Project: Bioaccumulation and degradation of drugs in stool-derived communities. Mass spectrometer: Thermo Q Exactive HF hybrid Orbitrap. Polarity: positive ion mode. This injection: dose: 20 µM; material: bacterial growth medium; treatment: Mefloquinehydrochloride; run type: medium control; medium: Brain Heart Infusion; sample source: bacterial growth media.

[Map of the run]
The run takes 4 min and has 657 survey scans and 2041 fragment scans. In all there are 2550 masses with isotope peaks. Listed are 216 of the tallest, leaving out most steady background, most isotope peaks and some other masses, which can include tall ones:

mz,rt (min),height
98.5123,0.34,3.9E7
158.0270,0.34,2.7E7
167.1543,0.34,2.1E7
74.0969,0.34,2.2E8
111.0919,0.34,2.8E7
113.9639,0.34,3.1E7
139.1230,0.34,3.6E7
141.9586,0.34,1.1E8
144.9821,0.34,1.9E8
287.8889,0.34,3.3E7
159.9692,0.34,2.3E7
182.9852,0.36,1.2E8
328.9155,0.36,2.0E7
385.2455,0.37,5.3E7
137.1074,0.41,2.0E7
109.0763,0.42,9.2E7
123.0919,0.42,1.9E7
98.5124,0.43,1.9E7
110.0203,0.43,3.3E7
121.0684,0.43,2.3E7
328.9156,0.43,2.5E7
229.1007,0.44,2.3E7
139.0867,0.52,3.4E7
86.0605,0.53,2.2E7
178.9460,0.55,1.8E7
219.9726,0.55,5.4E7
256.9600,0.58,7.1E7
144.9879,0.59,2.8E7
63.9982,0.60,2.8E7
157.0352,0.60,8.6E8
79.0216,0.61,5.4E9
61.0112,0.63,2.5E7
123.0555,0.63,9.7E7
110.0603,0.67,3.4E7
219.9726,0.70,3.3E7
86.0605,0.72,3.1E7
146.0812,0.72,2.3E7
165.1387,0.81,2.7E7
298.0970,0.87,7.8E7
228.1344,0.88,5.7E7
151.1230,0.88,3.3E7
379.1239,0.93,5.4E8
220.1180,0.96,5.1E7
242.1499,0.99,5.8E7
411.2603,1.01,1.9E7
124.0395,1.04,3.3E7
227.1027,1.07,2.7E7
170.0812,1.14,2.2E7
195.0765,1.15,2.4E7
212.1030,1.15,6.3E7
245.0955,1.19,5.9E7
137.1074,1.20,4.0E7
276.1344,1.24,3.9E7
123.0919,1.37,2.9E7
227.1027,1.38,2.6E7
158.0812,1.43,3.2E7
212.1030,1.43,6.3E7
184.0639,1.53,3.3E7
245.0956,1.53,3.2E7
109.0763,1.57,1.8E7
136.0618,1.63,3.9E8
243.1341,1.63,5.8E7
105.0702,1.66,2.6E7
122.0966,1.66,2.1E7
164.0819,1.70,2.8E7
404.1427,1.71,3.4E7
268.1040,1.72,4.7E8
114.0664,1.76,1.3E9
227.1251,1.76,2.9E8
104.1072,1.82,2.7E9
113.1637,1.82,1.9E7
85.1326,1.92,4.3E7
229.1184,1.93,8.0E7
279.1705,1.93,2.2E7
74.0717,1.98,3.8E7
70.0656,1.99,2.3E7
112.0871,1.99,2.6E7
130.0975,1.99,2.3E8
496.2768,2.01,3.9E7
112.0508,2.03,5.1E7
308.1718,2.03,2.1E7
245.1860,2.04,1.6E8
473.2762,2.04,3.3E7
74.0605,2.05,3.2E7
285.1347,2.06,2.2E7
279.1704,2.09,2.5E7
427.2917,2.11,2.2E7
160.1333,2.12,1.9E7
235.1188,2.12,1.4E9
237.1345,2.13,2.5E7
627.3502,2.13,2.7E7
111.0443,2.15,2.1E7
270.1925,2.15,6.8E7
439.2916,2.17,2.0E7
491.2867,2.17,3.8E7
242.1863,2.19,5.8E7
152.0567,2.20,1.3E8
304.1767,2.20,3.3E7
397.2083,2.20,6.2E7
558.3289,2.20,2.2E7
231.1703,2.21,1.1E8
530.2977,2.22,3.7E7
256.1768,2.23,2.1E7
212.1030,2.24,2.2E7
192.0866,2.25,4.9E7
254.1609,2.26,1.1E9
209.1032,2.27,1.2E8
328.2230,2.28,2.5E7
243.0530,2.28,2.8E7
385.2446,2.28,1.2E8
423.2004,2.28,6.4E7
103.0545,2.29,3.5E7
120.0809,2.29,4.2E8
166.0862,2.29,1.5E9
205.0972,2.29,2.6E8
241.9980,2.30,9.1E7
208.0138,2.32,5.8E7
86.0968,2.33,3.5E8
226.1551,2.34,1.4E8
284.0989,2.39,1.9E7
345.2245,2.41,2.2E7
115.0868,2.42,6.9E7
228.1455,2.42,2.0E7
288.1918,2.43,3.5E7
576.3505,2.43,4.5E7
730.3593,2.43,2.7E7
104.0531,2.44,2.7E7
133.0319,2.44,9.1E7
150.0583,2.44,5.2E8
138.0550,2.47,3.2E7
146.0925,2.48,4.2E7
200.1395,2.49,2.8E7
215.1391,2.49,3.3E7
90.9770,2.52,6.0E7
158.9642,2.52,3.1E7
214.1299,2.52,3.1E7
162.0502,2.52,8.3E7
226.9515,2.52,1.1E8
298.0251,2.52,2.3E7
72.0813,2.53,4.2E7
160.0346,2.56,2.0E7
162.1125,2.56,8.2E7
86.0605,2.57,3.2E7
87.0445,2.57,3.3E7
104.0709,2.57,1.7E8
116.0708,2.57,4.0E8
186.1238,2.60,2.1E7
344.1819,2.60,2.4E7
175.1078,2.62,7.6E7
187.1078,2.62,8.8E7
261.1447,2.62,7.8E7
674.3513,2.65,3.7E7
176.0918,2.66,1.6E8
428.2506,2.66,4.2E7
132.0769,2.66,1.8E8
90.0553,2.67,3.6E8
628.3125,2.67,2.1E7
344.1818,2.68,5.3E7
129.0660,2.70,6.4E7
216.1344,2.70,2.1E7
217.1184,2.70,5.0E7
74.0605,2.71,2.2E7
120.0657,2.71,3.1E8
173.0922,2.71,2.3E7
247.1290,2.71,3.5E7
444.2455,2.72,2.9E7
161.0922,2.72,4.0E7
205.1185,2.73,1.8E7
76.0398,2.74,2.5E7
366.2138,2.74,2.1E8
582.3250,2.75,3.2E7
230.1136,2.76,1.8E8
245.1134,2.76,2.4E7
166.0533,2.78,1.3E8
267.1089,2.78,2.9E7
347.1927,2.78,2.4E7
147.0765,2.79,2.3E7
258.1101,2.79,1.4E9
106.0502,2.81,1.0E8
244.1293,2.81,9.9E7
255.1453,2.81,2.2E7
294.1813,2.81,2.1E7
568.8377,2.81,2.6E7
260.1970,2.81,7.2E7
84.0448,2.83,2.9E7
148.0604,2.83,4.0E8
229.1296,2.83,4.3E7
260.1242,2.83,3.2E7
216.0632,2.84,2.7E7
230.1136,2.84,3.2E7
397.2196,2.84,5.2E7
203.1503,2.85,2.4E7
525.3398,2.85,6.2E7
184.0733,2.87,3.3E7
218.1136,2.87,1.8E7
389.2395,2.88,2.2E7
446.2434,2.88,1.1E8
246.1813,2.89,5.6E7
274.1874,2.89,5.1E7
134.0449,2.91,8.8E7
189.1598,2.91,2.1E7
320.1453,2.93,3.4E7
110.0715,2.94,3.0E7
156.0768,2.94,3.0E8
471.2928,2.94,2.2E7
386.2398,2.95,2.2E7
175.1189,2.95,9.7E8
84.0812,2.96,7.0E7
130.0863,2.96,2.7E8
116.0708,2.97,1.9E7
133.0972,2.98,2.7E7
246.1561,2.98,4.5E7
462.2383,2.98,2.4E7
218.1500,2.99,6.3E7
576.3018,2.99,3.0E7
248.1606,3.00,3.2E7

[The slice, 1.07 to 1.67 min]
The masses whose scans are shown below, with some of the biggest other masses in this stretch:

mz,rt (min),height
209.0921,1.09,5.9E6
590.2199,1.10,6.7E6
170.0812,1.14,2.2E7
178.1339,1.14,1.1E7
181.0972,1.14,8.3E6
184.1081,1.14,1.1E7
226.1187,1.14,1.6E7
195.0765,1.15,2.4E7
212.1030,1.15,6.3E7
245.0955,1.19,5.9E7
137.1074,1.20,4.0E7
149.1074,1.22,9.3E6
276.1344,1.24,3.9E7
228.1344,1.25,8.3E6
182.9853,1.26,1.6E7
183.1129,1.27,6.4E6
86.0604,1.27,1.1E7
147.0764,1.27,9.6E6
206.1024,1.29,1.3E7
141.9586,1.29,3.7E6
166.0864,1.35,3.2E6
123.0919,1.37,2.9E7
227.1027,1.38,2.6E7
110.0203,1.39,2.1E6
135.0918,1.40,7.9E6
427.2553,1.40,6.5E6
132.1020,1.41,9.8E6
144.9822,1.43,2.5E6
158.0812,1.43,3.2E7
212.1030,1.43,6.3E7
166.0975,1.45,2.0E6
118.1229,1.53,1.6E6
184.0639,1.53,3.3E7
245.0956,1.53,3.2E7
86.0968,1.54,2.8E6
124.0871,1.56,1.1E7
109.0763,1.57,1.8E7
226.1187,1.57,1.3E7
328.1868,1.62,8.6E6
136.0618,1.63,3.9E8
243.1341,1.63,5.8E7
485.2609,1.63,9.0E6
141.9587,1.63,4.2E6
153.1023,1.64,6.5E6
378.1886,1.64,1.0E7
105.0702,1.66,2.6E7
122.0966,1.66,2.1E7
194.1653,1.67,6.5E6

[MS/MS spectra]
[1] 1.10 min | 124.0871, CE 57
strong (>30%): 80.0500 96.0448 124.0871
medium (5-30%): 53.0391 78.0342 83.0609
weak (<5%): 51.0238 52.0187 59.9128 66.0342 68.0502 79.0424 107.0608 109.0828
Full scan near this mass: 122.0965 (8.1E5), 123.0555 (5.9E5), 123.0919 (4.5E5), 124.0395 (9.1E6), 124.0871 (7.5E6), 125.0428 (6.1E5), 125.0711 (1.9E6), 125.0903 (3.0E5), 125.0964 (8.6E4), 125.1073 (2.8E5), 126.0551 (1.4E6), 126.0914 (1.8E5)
Ion formula C6H10N3+; adduct and structure open. A better scan would help confirm this. (p = 0.98) The spectrum may be mixed.
Fragment ions: 53.0391 C4H5+; 78.0342 C5H4N+; 80.0500 C5H6N+; 83.0609 C4H7N2+; 107.0608 C6H7N2+; 124.0871 precursor

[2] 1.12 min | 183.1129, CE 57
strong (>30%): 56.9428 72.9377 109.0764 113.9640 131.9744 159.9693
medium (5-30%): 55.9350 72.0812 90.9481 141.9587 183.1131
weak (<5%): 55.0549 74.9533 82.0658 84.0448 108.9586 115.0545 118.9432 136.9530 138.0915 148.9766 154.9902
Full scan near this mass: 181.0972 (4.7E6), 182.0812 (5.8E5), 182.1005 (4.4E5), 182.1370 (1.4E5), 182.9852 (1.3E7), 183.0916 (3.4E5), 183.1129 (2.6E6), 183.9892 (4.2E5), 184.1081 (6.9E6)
Ion formula C9H15N2O2+; adduct and structure open. Possibly formed in the source. Much of the strong signal is not assigned to this ion. The spectrum may be mixed.

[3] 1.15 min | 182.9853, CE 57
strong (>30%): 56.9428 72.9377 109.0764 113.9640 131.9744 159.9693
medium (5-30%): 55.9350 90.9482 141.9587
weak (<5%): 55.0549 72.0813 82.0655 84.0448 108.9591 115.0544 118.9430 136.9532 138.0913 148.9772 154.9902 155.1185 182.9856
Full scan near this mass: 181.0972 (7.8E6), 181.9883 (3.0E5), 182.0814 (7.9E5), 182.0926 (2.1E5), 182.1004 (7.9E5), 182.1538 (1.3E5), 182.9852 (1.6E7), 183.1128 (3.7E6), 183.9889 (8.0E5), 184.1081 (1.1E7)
Reads as inorganic or metal-containing ion. (p = 0.80)

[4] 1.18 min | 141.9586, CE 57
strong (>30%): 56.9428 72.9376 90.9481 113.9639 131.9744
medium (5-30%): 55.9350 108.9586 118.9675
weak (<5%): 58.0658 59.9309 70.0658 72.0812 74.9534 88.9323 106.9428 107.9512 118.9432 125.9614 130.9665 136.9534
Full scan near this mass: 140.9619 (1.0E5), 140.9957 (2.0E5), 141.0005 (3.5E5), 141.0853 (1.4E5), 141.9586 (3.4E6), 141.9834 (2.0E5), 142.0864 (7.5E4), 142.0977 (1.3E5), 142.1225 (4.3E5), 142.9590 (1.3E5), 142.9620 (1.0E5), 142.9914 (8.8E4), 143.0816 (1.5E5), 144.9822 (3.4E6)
Reads as inorganic or metal-containing ion. (p = 0.80)

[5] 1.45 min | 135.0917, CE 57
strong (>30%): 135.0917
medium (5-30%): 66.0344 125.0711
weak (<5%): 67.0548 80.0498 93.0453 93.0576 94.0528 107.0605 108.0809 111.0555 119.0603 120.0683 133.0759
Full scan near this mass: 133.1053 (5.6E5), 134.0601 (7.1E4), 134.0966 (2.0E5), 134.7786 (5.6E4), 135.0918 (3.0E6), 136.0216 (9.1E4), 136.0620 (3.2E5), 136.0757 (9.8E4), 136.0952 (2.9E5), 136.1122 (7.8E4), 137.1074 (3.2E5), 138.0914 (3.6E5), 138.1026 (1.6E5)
Likely formula C8H10N2 ([M+H]+, ion C8H11N2+). (p = 0.83).
Fragment ions: 66.0344 C4H4N+; 67.0548 C5H7+; 80.0498 C5H6N+; 93.0453 C5H5N2+; 107.0605 C6H7N2+; 108.0809 C7H10N+; 119.0603 C7H7N2+; 120.0683 C7H8N2+•; 135.0917 precursor
Ranked candidates for C8H10N2 [M+H]+: 13% 5,6,7,8-tetrahydroquinoxaline, c1cnc2c(n1)CCCC2; 6% 2-Allyl-6-methylpyrazine, C=CCc1cncc(C)n1; 81% other

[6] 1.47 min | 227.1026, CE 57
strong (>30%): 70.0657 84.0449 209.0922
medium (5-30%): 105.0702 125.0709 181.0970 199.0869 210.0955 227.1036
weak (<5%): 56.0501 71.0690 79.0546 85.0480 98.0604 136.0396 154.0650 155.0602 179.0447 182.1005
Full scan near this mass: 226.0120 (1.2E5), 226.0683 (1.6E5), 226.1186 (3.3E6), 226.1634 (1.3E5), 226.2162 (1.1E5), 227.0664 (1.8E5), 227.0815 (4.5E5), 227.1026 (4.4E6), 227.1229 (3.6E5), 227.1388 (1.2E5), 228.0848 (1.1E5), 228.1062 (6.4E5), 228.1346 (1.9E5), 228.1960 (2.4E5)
Tentatively Cyclo(Pro-Glu), O=C(O)CCC1NC(=O)C2CCCN2C1=O or a related isomer (C10H14N2O4, [M+H]+). (p = 0.58). Class: Carboxylic acids and derivatives.
Fragment ions: 70.0657 C4H8N+; 84.0449 C4H6NO+; 105.0702 C8H9+; 125.0709 C6H9N2O+; 181.0970 C9H13N2O2+; 209.0922 C10H13N2O3+; 227.1036 precursor

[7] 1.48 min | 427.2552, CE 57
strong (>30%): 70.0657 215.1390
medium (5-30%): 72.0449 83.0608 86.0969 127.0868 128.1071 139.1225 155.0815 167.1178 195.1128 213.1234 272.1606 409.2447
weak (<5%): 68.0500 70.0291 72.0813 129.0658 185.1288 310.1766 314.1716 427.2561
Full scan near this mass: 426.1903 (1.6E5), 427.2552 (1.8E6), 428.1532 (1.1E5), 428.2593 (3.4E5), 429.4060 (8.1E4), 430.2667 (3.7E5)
Likely formula C20H34N4O6 ([M+H]+, ion C20H35N4O6+). (p = 0.89).
Fragment ions: 70.0657 C4H8N+; 72.0449 C3H6NO+; 83.0608 C4H7N2+; 86.0969 C5H12N+; 127.0868 C6H11N2O+; 128.1071 C7H14NO+; 139.1225 C8H15N2+; 155.0815 C7H11N2O2+; 167.1178 C9H15N2O+; 195.1128 C10H15N2O2+; 213.1234 C10H17N2O3+; 215.1390 C10H19N2O3+; 272.1606 C12H22N3O4+; 409.2447 C20H33N4O5+; 427.2561 precursor
Ranked candidates for C20H34N4O6 [M+H]+: 12% CC(=O)NC(CC(C)C)C(=O)NCC(=O)N1CCCC1C(=O)NC(C(=O)O)C(C)C (in silico); 88% other

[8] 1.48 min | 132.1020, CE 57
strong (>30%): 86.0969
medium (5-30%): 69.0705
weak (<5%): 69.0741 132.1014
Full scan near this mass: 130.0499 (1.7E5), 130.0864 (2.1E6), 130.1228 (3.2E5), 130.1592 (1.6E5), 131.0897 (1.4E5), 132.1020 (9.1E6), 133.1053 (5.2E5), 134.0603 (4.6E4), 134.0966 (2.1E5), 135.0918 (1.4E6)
Likely formula C6H13NO2 ([M+H]+, ion C6H14NO2+). (p = 0.86). Class: Carboxylic acids and derivatives.
Fragment ions: 69.0705 C5H9+; 86.0969 C5H12N+; 132.1014 precursor
Ranked candidates for C6H13NO2 [M+H]+: 34% Leucine, CC(C)CC(N)C(=O)O; 8% Isoleucine, CCC(C)C(N)C(=O)O; 3% Norleucine, CCCCC(N)C(=O)O; 55% other

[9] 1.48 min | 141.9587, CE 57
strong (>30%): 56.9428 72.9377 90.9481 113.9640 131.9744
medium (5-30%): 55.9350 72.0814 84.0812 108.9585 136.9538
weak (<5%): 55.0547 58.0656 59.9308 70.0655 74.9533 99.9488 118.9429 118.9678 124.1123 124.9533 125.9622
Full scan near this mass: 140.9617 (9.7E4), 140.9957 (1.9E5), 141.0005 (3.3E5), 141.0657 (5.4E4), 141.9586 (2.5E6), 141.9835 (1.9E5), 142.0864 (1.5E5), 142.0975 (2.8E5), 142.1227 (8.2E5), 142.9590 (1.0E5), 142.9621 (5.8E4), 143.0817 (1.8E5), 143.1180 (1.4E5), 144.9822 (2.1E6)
Reads as inorganic or metal-containing ion. (p = 0.80)

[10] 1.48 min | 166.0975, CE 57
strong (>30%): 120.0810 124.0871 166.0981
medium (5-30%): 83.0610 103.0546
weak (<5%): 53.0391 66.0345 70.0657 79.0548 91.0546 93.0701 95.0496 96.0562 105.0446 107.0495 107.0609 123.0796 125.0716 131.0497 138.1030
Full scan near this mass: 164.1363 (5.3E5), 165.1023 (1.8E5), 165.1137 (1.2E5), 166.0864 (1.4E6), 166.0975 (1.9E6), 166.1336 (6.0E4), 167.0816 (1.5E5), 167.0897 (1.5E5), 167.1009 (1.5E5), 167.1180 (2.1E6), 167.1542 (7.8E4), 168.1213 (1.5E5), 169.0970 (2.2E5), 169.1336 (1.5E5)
Likely formula C8H11N3O ([M+H]+, ion C8H12N3O+).

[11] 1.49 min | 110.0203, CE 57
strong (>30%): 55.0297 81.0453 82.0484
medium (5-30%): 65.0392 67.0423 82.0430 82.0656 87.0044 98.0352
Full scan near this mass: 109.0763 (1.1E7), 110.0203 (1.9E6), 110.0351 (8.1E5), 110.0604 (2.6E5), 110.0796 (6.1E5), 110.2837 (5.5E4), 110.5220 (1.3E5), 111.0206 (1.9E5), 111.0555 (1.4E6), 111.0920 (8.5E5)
Reads as inorganic or metal-containing ion. A better scan would help confirm this. (p = 0.90)

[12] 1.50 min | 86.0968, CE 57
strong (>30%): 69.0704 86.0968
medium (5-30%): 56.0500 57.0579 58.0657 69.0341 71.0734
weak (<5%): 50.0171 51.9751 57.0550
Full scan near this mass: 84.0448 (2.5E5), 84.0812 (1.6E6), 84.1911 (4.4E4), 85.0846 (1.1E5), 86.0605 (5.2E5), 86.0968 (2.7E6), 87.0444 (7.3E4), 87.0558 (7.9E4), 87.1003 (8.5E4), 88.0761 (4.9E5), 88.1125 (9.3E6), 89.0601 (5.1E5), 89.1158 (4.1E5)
Likely formula C5H11N ([M+H]+, ion C5H12N+). (p = 0.75).
Fragment ions: 56.0500 C3H6N+; 58.0657 C3H8N+; 69.0704 C5H9+; 86.0968 precursor
Ranked candidates for C5H11N [M+H]+: 14% pentan-2-imine, CCCC(C)=N; 10% Piperidine, C1CCNCC1; 76% other

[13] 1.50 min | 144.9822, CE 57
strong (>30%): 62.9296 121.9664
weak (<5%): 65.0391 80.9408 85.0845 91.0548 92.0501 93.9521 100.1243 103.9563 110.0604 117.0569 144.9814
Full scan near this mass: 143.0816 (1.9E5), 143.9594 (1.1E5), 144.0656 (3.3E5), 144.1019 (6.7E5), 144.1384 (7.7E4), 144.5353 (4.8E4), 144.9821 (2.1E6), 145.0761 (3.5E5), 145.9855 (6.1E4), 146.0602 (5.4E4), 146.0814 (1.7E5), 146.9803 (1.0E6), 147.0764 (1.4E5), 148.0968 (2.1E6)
Reads as inorganic or metal-containing ion. A better scan would help confirm this. (p = 0.78)

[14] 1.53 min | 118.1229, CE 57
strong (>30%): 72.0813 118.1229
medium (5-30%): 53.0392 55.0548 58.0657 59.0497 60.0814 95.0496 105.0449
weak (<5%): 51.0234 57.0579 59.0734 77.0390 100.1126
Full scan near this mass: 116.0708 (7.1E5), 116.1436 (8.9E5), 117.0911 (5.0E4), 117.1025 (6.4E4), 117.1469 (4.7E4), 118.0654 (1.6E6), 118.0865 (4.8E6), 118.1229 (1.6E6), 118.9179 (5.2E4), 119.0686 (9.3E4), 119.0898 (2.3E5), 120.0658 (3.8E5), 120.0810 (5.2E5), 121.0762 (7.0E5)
Ion formula C6H16NO+; adduct and structure open. (p = 0.98) Class: Organonitrogen compounds. A better scan would help confirm this. The spectrum may be mixed.
Fragment ions: 53.0392 C4H5+; 55.0548 C4H7+; 58.0657 C3H8N+; 59.0497 C3H7O+; 60.0814 C3H10N+; 72.0813 C4H10N+; 118.1229 precursor

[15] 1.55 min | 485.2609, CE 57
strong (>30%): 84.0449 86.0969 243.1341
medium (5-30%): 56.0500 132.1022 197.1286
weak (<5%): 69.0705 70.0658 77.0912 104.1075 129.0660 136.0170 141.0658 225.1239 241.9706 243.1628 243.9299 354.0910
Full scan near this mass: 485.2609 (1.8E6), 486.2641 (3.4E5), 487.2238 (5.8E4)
Best ion formula, uncertain: C22H37N4O8+. (p = 0.90). Class: Carboxylic acids and derivatives.
Fragment ions: 56.0500 C3H6N+; 84.0449 C4H6NO+; 86.0969 C5H12N+; 129.0660 C5H9N2O2+; 132.1022 C6H14NO2+; 197.1286 C10H17N2O2+; 225.1239 C11H17N2O3+; 243.1341 C11H19N2O4+

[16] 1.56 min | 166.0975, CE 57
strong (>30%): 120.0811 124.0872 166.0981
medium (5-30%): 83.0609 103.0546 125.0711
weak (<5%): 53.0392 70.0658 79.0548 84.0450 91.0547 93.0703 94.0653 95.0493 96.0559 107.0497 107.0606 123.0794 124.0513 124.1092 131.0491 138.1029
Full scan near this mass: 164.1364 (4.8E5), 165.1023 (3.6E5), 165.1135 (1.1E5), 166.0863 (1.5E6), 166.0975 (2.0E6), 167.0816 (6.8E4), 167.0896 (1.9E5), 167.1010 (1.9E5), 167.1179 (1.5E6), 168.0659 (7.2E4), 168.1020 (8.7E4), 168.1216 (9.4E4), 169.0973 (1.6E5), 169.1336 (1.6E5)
Likely formula C8H11N3O ([M+H]+, ion C8H12N3O+). (p = 0.72).
Fragment ions: 83.0609 C4H7N2+; 124.0872 C6H10N3+; 125.0711 C6H9N2O+; 166.0981 precursor

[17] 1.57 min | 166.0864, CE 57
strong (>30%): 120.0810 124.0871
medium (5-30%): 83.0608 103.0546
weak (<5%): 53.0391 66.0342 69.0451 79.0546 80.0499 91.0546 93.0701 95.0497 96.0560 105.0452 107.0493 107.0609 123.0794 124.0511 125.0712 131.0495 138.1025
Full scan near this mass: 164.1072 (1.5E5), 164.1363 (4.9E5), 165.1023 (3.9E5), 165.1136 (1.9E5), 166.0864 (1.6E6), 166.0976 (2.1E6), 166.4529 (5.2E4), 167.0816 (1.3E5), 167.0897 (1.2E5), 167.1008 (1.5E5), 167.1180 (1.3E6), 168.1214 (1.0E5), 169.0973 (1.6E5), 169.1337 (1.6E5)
Likely Phenylalanine, NC(Cc1ccccc1)C(=O)O (C9H11NO2, [M+H]+). (p = 0.88) Class: Carboxylic acids and derivatives. The spectrum may be mixed.
Fragment ions: 95.0497 C6H7O+; 103.0546 C8H7+; 120.0810 C8H10N+ phenylalanine immonium
Ranked candidates for C9H11NO2 [M+H]+: 88% Phenylalanine, NC(Cc1ccccc1)C(=O)O; 12% other

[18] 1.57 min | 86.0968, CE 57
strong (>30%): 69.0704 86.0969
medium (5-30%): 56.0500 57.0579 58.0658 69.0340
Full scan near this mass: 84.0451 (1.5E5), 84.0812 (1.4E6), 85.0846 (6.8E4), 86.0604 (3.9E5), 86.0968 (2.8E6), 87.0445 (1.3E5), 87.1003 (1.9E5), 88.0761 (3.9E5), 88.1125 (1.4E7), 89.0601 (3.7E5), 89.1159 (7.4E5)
Likely formula C5H11N ([M+H]+, ion C5H12N+). (p = 0.87).
Fragment ions: 56.0500 C3H6N+; 58.0658 C3H8N+; 69.0704 C5H9+; 86.0969 precursor
Ranked candidates for C5H11N [M+H]+: 39% Piperidine, C1CCNCC1; 10% 3-methylbutan-1-imine, CC(C)CC=N; 4% 2-methylbutan-1-imine, CCC(C)C=N; 47% other

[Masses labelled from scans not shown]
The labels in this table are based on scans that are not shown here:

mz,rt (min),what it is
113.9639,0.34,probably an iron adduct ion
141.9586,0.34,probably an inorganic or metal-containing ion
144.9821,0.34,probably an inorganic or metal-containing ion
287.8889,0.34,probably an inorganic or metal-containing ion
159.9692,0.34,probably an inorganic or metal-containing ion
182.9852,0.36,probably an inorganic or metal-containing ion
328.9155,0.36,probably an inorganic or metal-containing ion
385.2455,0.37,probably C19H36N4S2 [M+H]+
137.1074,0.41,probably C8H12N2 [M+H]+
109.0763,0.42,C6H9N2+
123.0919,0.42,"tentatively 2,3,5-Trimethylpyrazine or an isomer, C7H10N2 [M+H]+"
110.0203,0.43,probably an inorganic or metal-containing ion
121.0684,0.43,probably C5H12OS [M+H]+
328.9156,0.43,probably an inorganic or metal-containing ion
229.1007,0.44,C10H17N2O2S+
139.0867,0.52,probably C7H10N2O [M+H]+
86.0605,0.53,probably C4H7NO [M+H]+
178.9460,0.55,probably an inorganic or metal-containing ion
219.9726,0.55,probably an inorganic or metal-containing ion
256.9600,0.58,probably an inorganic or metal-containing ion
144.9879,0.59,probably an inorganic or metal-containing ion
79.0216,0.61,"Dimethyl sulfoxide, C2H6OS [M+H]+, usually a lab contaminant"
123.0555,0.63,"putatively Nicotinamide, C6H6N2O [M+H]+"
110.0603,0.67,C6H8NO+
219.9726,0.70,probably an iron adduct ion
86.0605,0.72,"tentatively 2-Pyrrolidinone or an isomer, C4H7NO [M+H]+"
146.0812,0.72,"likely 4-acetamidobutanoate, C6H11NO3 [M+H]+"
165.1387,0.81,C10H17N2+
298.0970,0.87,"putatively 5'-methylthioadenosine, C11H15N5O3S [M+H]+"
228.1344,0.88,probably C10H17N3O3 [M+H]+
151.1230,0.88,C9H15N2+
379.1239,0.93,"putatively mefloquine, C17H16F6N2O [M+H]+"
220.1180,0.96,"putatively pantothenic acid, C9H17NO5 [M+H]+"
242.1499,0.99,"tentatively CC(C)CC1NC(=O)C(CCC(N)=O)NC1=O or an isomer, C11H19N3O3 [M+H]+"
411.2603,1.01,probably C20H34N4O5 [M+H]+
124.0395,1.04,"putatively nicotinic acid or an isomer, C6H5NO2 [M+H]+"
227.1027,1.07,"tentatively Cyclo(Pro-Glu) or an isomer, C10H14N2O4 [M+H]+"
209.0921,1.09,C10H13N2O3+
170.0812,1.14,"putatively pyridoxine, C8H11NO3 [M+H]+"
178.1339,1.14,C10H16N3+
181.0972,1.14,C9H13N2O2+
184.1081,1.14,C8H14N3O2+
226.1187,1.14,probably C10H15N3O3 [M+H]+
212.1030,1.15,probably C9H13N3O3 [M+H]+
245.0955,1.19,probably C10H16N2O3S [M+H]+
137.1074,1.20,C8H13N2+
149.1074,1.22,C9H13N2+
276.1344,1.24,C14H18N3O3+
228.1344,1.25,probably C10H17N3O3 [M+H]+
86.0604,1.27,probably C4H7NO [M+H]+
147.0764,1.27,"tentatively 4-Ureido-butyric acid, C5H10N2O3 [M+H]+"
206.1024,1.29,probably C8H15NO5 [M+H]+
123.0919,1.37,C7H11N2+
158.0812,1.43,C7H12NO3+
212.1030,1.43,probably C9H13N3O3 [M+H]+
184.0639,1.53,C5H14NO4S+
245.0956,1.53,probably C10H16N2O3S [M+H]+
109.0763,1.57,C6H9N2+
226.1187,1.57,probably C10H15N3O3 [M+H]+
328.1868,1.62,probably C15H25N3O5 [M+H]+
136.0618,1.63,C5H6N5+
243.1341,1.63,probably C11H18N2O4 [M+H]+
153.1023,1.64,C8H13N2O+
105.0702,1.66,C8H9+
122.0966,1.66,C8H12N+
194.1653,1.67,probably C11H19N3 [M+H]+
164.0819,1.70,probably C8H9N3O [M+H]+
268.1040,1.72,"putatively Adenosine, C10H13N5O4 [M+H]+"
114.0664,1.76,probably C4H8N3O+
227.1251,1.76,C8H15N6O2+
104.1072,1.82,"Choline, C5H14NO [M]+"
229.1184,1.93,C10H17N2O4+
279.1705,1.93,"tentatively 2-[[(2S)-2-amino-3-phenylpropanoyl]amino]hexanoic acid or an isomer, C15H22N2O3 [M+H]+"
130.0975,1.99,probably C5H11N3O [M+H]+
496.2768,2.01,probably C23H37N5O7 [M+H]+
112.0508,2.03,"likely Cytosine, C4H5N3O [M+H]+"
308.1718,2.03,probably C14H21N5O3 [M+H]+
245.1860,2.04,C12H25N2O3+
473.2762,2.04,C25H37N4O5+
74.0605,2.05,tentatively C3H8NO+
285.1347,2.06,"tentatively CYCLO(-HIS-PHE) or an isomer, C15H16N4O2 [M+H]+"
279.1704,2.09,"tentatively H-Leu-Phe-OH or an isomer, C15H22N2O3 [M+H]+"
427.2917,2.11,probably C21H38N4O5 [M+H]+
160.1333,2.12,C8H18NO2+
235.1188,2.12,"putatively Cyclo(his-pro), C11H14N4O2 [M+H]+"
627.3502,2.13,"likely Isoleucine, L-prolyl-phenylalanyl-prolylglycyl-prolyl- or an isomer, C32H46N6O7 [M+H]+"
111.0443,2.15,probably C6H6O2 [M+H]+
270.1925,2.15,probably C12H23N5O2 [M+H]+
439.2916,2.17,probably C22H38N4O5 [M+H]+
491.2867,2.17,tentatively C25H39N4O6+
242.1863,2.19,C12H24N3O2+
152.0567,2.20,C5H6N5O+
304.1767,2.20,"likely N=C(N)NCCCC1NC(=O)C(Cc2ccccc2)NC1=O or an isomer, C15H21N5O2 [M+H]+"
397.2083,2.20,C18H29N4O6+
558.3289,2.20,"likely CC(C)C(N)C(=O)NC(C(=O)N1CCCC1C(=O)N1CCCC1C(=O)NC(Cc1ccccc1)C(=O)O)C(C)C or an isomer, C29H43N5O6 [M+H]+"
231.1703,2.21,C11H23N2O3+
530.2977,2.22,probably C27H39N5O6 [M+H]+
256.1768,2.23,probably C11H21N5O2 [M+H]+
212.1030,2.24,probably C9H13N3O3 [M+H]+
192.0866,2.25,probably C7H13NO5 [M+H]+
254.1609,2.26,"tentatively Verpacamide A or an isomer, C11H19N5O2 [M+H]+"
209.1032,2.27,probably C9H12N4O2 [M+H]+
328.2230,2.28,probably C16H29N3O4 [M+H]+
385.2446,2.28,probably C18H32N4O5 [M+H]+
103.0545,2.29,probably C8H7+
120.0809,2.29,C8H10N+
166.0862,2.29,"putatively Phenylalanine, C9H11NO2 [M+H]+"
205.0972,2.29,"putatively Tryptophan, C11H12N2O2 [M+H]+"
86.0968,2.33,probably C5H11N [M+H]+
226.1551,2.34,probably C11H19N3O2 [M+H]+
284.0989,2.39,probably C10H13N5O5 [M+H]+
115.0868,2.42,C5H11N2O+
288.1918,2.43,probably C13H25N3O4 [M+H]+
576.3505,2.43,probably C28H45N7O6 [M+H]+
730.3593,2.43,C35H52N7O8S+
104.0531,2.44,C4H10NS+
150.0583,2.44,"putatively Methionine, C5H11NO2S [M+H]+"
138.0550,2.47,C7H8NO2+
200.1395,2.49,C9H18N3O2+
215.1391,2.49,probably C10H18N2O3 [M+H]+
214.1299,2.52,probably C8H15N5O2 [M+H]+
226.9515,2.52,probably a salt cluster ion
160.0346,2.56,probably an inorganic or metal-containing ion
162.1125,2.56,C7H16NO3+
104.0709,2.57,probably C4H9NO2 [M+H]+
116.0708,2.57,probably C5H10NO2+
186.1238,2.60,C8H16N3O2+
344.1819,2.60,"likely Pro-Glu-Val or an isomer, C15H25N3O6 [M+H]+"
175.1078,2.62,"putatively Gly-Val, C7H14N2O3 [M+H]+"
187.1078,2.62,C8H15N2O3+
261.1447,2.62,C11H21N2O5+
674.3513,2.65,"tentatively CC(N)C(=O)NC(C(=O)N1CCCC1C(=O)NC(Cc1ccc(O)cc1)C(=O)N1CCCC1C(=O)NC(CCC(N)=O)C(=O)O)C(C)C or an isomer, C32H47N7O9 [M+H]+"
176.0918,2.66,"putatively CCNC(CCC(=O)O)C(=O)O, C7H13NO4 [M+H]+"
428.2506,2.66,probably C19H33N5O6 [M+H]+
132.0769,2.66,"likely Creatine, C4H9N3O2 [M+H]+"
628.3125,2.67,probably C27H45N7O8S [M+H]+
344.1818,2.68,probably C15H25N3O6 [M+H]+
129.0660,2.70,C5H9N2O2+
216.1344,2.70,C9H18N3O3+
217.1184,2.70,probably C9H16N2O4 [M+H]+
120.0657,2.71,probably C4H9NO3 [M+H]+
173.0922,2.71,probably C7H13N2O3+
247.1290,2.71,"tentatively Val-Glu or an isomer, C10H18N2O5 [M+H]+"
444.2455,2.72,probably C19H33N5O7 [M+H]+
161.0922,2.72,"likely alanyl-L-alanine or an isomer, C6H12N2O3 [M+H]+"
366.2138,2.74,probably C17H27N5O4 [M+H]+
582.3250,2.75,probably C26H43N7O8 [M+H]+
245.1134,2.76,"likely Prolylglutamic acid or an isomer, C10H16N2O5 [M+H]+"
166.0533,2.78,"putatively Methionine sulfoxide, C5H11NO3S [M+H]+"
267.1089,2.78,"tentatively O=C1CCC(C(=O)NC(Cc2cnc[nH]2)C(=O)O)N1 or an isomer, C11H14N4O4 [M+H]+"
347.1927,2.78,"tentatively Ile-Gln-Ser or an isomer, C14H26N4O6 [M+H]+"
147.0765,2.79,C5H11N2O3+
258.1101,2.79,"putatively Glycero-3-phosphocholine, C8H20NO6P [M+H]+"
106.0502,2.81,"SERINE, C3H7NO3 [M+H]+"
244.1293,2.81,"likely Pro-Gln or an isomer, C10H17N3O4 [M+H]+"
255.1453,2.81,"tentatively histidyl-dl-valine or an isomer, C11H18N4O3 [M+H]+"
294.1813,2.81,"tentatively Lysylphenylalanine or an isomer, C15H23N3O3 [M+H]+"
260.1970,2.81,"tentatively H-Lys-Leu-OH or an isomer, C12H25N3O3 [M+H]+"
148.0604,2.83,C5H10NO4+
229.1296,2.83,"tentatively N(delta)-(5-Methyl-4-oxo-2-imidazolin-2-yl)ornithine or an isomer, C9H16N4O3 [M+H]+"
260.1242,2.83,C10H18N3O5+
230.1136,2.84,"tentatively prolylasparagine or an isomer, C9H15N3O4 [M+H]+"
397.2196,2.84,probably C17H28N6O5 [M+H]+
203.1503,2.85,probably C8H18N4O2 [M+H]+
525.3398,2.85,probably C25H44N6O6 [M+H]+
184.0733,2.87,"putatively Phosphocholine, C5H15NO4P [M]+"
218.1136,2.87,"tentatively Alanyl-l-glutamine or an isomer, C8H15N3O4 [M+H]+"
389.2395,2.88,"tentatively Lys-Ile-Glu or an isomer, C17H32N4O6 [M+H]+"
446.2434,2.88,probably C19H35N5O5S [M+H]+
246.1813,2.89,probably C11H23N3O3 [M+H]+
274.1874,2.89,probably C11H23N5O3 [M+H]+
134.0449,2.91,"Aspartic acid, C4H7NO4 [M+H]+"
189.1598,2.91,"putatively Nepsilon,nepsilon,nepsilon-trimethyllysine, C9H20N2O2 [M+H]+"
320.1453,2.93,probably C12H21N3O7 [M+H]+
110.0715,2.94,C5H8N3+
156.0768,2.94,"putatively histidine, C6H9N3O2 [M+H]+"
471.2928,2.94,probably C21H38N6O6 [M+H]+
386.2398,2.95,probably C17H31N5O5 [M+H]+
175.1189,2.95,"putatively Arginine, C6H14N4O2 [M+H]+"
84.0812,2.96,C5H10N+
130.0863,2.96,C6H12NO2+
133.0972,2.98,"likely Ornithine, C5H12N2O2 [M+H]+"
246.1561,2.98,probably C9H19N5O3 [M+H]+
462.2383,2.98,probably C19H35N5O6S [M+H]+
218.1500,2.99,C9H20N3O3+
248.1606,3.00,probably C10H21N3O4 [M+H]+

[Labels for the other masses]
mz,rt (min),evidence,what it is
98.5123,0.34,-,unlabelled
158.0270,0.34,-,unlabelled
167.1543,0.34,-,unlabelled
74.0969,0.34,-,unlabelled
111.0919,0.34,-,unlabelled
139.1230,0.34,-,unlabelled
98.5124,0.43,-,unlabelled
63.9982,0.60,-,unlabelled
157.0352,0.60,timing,"probably [2M+H]+ of the molecule that gives 79.0216 (Dimethyl sulfoxide), usually a lab contaminant"
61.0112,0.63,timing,"probably [M+H-H2O]+ of the molecule that gives 79.0216 (Dimethyl sulfoxide), usually a lab contaminant"
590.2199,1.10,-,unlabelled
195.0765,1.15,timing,probably [M+H-NH3]+ of the molecule that gives 212.1030 (C9H13N3O3)
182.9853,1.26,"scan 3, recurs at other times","probably an inorganic or metal-containing ion (perhaps background, or a peak's tail)"
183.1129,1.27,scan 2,probably C9H15N2O2+ (the spectrum may be mixed)
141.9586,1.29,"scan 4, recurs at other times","probably an inorganic or metal-containing ion (perhaps background, or a peak's tail)"
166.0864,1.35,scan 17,"likely Phenylalanine, C9H11NO2 [M+H]+ (the spectrum may be mixed)"
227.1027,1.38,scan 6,"tentatively Cyclo(Pro-Glu) or an isomer, C10H14N2O4 [M+H]+"
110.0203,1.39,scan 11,probably an inorganic or metal-containing ion
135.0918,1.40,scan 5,probably C8H10N2 [M+H]+
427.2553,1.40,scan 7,probably C20H34N4O6 [M+H]+
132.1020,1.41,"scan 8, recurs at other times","probably C6H13NO2 [M+H]+ (perhaps background, or a peak's tail)"
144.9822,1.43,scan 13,probably an inorganic or metal-containing ion
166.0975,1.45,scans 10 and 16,probably C8H11N3O [M+H]+
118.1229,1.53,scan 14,probably C6H16NO+ (the spectrum may be mixed)
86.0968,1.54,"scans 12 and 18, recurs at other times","probably C5H11N [M+H]+ (perhaps background, or a peak's tail)"
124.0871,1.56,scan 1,probably C6H10N3+ (the spectrum may be mixed)
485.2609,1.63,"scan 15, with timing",probably [2M+H]+ of the molecule that gives 243.1341 (C11H18N2O4)
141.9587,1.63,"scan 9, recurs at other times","probably an inorganic or metal-containing ion (perhaps background, or a peak's tail)"
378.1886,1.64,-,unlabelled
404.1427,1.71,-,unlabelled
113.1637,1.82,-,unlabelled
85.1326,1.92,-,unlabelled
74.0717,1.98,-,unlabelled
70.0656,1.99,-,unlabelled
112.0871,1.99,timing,probably [M+H-H2O]+ of the molecule that gives 130.0975 (C5H11N3O)
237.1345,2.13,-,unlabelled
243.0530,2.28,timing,probably [M+K]+ of the molecule that gives 205.0972 (putatively Tryptophan)
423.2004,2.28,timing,probably [M+K]+ of the molecule that gives 385.2446 (C18H32N4O5)
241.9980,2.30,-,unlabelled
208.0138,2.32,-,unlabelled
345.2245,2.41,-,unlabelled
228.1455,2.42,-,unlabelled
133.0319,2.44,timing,probably [M+H-NH3]+ of the molecule that gives 150.0583 (putatively Methionine)
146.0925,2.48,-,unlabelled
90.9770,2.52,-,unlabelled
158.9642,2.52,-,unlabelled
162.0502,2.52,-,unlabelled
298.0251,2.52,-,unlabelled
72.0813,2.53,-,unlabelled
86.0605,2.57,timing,probably [M+H-H2O]+ of the molecule that gives 104.0709 (C4H9NO2)
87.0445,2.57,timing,probably [M+H-NH3]+ of the molecule that gives 104.0709 (C4H9NO2)
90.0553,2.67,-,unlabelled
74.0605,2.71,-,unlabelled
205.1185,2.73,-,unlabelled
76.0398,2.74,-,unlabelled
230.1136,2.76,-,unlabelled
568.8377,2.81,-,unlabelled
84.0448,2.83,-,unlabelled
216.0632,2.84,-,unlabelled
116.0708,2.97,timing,probably [M+H-NH3]+ of the molecule that gives 133.0972 (likely Ornithine)
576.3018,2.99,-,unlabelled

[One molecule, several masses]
- At 0.61 min, 3 masses probably come from one molecule, Dimethyl sulfoxide (C2H6OS), usually a lab contaminant: 79.0216 [M+H]+, 61.0112 [M+H-H2O]+ and 157.0352 [2M+H]+.
- At 1.15 min, 2 masses probably come from one molecule, C9H13N3O3: 212.1030 [M+H]+ and 195.0765 [M+H-NH3]+.
- At 1.63 min, 2 masses probably come from one molecule, C11H18N2O4: 243.1341 [M+H]+ and 485.2609 [2M+H]+.
- At 1.99 min, 2 masses probably come from one molecule, C5H11N3O: 130.0975 [M+H]+ and 112.0871 [M+H-H2O]+.
- At 2.28 min, 2 masses probably come from one molecule, C18H32N4O5: 385.2446 [M+H]+ and 423.2004 [M+K]+.
- At 2.29 min, 2 masses probably come from one molecule, putatively Tryptophan (C11H12N2O2): 205.0972 [M+H]+ and 243.0530 [M+K]+.
- At 2.44 min, 2 masses probably come from one molecule, putatively Methionine (C5H11NO2S): 150.0583 [M+H]+ and 133.0319 [M+H-NH3]+.
- At 2.57 min, 3 masses probably come from one molecule, C4H9NO2: 104.0709 [M+H]+, 86.0605 [M+H-H2O]+ and 87.0445 [M+H-NH3]+.
- At 2.98 min, 2 masses probably come from one molecule, likely Ornithine (C5H12N2O2): 133.0972 [M+H]+ and 116.0708 [M+H-NH3]+.